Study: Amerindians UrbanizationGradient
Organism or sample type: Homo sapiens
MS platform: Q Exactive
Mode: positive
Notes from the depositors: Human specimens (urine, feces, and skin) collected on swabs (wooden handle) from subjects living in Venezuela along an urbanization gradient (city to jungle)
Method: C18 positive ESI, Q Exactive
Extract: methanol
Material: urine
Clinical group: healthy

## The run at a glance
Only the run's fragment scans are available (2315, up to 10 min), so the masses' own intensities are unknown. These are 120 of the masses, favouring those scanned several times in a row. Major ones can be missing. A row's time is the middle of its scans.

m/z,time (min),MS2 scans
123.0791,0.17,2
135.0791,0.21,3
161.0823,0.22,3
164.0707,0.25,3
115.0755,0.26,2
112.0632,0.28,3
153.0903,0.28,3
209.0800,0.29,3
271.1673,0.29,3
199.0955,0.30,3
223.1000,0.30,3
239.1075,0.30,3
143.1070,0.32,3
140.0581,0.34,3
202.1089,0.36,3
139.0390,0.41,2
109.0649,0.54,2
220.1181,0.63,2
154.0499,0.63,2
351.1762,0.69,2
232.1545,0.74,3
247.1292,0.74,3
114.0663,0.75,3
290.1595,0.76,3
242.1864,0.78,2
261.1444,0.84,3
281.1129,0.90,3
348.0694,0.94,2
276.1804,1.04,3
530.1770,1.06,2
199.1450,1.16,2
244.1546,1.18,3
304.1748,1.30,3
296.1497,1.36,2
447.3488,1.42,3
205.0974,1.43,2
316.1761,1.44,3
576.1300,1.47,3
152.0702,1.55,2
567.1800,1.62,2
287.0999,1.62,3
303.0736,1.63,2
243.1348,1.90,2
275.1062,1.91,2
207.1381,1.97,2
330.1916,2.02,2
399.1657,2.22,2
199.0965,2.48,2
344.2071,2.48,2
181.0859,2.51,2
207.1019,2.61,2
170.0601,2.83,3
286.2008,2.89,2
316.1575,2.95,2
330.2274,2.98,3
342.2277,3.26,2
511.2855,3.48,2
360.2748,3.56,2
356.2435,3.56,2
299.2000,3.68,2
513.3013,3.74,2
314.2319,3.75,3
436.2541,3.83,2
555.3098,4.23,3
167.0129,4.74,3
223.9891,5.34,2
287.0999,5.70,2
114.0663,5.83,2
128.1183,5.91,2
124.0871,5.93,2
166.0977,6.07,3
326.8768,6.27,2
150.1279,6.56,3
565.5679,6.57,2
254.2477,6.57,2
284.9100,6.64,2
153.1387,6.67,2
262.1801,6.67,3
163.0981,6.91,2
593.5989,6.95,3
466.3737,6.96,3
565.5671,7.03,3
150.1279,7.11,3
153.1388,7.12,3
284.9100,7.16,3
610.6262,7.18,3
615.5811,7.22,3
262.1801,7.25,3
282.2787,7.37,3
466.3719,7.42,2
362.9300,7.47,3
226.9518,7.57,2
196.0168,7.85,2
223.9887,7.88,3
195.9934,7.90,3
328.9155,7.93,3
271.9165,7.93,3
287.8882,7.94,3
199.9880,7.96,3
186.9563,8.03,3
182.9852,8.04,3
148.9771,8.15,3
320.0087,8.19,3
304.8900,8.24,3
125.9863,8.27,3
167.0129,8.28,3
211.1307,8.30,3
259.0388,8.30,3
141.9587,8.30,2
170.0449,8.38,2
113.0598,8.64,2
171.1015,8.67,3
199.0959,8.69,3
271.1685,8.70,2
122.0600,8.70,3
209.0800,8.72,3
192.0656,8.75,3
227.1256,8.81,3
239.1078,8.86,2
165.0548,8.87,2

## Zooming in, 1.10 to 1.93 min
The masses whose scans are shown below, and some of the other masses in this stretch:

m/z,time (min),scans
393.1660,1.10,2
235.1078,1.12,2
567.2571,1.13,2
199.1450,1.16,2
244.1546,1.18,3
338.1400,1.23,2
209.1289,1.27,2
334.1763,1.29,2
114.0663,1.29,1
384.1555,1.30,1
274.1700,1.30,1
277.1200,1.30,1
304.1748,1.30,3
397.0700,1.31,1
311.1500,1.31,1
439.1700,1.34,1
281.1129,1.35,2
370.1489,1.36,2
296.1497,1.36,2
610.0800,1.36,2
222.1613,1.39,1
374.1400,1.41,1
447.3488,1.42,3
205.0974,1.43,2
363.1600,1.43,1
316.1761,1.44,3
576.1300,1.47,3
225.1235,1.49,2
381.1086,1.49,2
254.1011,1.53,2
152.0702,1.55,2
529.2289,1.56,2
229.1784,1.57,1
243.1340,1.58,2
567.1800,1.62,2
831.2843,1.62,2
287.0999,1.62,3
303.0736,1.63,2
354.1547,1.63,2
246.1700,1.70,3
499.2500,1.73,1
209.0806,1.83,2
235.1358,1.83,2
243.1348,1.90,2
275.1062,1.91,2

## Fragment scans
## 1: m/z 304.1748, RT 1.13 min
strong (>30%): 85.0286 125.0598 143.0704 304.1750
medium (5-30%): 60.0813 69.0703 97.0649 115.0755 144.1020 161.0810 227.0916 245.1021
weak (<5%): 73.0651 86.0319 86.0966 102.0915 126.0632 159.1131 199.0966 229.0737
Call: Lipid: CAR 7:1;O2 (C14H25NO6, [M+H]+).
Peak assignments:
  60.0813 C3H10N+
  69.0703 C5H9+
  85.0286 C4H5O2+
  97.0649 C6H9O+
  115.0755 C6H11O2+
  125.0598 C7H9O2+
  143.0704 C7H11O3+
  144.1020 C7H14NO2+
  161.0810 C7H13O4+
  227.0916 C11H15O5+
  245.1021 C11H17O6+ loss of C3H9N
  304.1750 precursor

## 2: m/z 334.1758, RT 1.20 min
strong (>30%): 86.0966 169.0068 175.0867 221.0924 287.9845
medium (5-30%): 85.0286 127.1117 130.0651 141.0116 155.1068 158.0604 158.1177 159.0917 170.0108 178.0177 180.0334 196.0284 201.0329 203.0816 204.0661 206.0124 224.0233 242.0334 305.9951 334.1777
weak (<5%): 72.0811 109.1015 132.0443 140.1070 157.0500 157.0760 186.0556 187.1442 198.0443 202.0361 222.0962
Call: Probably not a sample metabolite as such: calcium adduct ion, CaC11H31N2O5Na+. (p = 0.54)

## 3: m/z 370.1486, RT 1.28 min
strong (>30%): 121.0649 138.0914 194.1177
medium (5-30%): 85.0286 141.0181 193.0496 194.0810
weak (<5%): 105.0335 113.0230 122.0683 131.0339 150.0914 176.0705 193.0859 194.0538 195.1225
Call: Ion C17H24NO8+, likely [M+H]+ of C17H23NO8; structure open. (p = 0.99). Class: Organooxygen compounds.
Ranked candidates for C17H23NO8 [M+H]+:
  CCC(=O)NCCc1ccc(OC2OC(C(=O)O)C(O)C(O)C2O)cc1 (in silico) (22%)
  other (78%)
Peak assignments:
  85.0286 C4H5O2+
  121.0649 C8H9O+
  138.0914 C8H12NO+
  141.0181 C6H5O4+
  193.0496 C10H9O4+
  194.0810 C10H12NO3+
  194.1177 C11H16NO2+

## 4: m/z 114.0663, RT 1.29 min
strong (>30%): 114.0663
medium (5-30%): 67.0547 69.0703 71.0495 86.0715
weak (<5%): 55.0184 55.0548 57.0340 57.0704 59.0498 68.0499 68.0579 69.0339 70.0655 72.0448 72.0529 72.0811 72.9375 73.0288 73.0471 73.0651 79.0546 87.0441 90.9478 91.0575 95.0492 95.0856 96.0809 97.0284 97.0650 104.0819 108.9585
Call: Ion formula probably C4H8N3O+. This scan alone may not settle the call.

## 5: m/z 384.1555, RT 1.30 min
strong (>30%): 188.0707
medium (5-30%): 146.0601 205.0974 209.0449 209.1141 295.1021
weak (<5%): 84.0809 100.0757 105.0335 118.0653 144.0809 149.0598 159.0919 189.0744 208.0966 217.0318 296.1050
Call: Ion formula probably C20H22N3O5+. (p = 0.70). Class: Carboxylic acids and derivatives.
Peak assignments:
  146.0601 C9H8NO+
  188.0707 C11H10NO2+
  205.0974 C11H13N2O2+
  209.0449 C10H9O5+

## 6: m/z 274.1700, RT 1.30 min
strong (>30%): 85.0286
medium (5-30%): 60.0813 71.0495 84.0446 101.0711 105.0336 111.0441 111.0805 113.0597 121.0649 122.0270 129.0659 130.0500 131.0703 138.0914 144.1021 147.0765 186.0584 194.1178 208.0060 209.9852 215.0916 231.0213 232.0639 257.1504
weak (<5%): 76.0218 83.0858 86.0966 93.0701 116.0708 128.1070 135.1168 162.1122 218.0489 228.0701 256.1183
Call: By mass alone: 138.0914 C8H12NO+, 111.0805 C7H11O+, 101.0711 C4H9N2O+, 84.0446 C4H6NO+, 71.0495 C4H7O+, 60.0813 C3H10N+.

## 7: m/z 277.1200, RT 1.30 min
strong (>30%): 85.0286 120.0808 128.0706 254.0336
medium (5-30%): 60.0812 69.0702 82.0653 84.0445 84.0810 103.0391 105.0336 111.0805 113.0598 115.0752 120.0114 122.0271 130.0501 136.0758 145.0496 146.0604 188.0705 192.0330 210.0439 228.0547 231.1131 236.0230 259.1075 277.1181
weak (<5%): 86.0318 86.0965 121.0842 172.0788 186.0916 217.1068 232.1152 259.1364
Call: By mass alone: 136.0758 C8H10NO+, 130.0501 C5H8NO3+, 128.0706 C6H10NO2+, 120.0808 C8H10N+, 113.0598 C6H9O2+, 111.0805 C7H11O+, 103.0391 C4H7O3+, 85.0286 C4H5O2+, 84.0810 C5H10N+, 84.0445 C4H6NO+, 82.0653 C5H8N+, 69.0702 C5H9+, 60.0812 C3H10N+. Commonly read as 120.0808 (phenylalanine immonium), 85.0286 (the acylcarnitine marker), though other structures fit.

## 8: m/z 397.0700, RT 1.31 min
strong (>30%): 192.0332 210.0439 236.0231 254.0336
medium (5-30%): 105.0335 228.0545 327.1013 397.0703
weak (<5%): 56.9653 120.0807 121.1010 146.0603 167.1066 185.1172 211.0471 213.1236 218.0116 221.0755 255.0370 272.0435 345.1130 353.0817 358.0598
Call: Ranked ion formulas (unconfirmed): C16H17N2O8S+ 0.73. The first would be C16H16N2O8S as [M+H]+. Under C16H17N2O8S+: fragments: 254.0336 C7H12NO7S+, 236.0231 C7H10NO6S+, 210.0439 C6H12NO5S+, 192.0332 C6H10NO4S+, 105.0335 C7H5O+.

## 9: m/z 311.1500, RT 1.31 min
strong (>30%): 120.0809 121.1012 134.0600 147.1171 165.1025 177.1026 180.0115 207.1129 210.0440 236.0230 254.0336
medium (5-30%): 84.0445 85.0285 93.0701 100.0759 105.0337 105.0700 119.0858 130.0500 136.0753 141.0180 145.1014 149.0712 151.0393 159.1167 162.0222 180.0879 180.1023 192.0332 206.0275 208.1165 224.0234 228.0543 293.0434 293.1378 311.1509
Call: By mass alone: 165.1025 C9H13N2O+, 159.1167 C12H15+, 147.1171 C11H15+, 145.1014 C11H13+, 130.0500 C5H8NO3+, 121.1012 C9H13+, 120.0809 C8H10N+, 119.0858 C9H11+, 105.0700 C8H9+, 100.0759 C5H10NO+, 93.0701 C7H9+, 85.0285 C4H5O2+, 84.0445 C4H6NO+. Commonly read as 120.0809 (phenylalanine immonium), though other structures fit.

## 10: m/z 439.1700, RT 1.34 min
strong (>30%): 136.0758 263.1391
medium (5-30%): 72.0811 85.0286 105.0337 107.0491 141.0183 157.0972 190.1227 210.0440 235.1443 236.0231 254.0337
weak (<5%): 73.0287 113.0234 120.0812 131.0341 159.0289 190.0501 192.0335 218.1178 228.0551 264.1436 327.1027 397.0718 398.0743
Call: Losses from the precursor: C6H8O6 to 263.1391. By mass alone: 157.0972 C7H13N2O2+, 136.0758 C8H10NO+, 107.0491 C7H7O+, 85.0286 C4H5O2+, 72.0811 C4H10N+. Commonly read as 136.0758 (tyrosine immonium), though other structures fit.

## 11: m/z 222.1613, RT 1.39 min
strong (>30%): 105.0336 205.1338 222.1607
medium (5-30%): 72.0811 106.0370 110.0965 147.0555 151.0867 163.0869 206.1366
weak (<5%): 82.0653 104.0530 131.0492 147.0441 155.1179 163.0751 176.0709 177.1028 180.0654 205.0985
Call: Ion C12H20N3O+, likely [M+H]+ of C12H19N3O; structure open. (p = 0.73).
Peak assignments:
  72.0811 C4H10N+
  105.0336 C7H5O+
  110.0965 C7H12N+
  151.0867 C8H11N2O+ loss of C4H9N
  163.0869 C9H11N2O+ loss of C3H9N
  205.1338 C12H17N2O+ loss of NH3
  222.1607 precursor

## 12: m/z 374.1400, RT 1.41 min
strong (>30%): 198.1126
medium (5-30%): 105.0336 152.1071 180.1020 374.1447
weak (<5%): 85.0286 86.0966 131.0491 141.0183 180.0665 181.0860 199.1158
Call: By mass alone: 152.1071 C9H14NO+. Ranked ion formulas (unconfirmed): C18H25NNaO4S+ 0.14.

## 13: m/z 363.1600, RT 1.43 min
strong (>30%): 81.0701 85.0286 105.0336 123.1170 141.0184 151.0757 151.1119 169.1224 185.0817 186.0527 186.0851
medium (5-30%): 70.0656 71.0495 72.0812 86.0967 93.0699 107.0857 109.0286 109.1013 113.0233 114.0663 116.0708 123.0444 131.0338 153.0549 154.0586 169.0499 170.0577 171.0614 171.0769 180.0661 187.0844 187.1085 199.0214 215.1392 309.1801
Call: By mass alone: 171.0769 C7H11N2O3+, 169.1224 C10H17O2+, 153.0549 C8H9O3+, 151.1119 C10H15O+, 141.0184 C6H5O4+, 123.1170 C9H15+, 123.0444 C7H7O2+, 116.0708 C5H10NO2+, 114.0663 C4H8N3O+, 113.0233 C5H5O3+, 109.1013 C8H13+, 109.0286 C6H5O2+, 107.0857 C8H11+, 93.0699 C7H9+, 86.0967 C5H12N+, 85.0286 C4H5O2+, 81.0701 C6H9+, 72.0812 C4H10N+, 71.0495 C4H7O+, 70.0656 C4H8N+. Commonly read as 86.0967 (leucine or isoleucine immonium), though other structures fit.

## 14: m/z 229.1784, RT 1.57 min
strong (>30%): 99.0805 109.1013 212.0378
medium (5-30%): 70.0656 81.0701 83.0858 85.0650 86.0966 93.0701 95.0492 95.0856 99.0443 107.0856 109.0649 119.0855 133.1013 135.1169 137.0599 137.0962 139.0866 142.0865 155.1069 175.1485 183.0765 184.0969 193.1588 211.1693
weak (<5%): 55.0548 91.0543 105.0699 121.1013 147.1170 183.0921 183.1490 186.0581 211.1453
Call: By mass alone: 155.1069 C9H15O2+, 109.1013 C8H13+, 99.0805 C6H11O+, 99.0443 C5H7O2+, 95.0856 C7H11+, 85.0650 C5H9O+, 83.0858 C6H11+, 81.0701 C6H9+.

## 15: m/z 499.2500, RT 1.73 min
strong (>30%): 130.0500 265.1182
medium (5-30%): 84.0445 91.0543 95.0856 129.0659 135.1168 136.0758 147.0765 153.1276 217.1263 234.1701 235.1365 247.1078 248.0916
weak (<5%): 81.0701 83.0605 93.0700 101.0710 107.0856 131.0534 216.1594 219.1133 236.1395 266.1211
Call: By mass alone: 153.1276 C10H17O+, 147.0765 C5H11N2O3+, 136.0758 C8H10NO+, 135.1168 C10H15+, 130.0500 C5H8NO3+, 129.0659 C5H9N2O2+, 95.0856 C7H11+, 91.0543 C7H7+, 84.0445 C4H6NO+.

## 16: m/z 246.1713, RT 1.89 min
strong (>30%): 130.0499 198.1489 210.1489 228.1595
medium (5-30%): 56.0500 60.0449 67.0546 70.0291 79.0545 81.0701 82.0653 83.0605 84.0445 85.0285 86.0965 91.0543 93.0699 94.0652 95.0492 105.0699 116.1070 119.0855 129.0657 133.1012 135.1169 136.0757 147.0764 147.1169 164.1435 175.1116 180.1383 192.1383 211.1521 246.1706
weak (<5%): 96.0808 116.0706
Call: Composition C12H24NO4+; not identified further. (p = 0.99).
Peak assignments:
  56.0500 C3H6N+
  60.0449 C2H6NO+
  67.0546 C5H7+
  70.0291 C3H4NO+
  79.0545 C6H7+
  81.0701 C6H9+
  82.0653 C5H8N+
  84.0445 C4H6NO+
  85.0285 C4H5O2+
  86.0965 C5H12N+
  91.0543 C7H7+
  93.0699 C7H9+
  94.0652 C6H8N+
  95.0492 C6H7O+
  96.0808 C6H10N+
  105.0699 C8H9+
  116.0706 C5H10NO2+
  116.1070 C6H14NO+
  119.0855 C9H11+
  130.0499 C5H8NO3+
  133.1012 C10H13+
  135.1169 C10H15+
  147.1169 C11H15+
  164.1435 C11H18N+
  175.1116 C12H15O+
  180.1383 C11H18NO+
  192.1383 C12H18NO+ loss of 3 H2O
  198.1489 C11H20NO2+ loss of CH4O2
  210.1489 C12H20NO2+ loss of 2 H2O
  228.1595 C12H22NO3+ loss of H2O
  246.1706 precursor

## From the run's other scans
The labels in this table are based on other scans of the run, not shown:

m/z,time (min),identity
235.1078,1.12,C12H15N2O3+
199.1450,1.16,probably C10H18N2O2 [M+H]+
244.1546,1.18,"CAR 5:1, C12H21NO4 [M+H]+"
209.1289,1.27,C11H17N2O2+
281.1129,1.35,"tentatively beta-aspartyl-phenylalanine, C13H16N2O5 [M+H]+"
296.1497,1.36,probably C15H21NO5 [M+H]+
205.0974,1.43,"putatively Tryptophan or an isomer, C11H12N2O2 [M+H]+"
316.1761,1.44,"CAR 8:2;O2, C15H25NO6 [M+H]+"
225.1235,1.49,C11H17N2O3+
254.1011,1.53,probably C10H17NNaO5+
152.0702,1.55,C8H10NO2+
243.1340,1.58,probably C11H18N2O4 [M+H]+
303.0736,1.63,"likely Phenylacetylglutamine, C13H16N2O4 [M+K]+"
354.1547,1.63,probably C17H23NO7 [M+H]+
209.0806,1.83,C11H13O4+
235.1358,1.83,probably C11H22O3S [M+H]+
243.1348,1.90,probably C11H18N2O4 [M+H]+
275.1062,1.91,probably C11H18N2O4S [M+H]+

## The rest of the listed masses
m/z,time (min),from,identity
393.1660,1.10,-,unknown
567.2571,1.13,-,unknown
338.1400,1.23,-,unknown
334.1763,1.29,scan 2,probably a calcium adduct ion
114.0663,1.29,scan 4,tentatively C4H8N3O+
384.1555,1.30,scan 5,tentatively C20H22N3O5+
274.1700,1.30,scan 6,unknown
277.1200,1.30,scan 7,unknown
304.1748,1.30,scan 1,"CAR 7:1;O2, C14H25NO6 [M+H]+"
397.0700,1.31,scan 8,unknown
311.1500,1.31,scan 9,unknown
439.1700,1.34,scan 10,unknown
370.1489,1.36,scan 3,probably C17H23NO8 [M+H]+
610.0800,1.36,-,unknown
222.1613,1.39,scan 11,probably C12H19N3O [M+H]+
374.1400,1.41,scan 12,unknown
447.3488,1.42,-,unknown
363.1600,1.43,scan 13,unknown
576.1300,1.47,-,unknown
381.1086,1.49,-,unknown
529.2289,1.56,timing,probably [2M+H]+ of the molecule that gives 303.0736 (likely Phenylacetylglutamine)
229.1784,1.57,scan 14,unknown
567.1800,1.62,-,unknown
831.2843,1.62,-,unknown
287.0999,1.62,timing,probably [M+Na]+ of the molecule that gives 303.0736 (likely Phenylacetylglutamine)
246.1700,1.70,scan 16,C12H24NO4+
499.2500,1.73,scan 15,unknown

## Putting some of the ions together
- At 1.63 min, 3 masses probably come from one molecule, likely Phenylacetylglutamine (C13H16N2O4): 303.0736 [M+K]+, 287.0999 [M+Na]+ and 529.2289 [2M+H]+.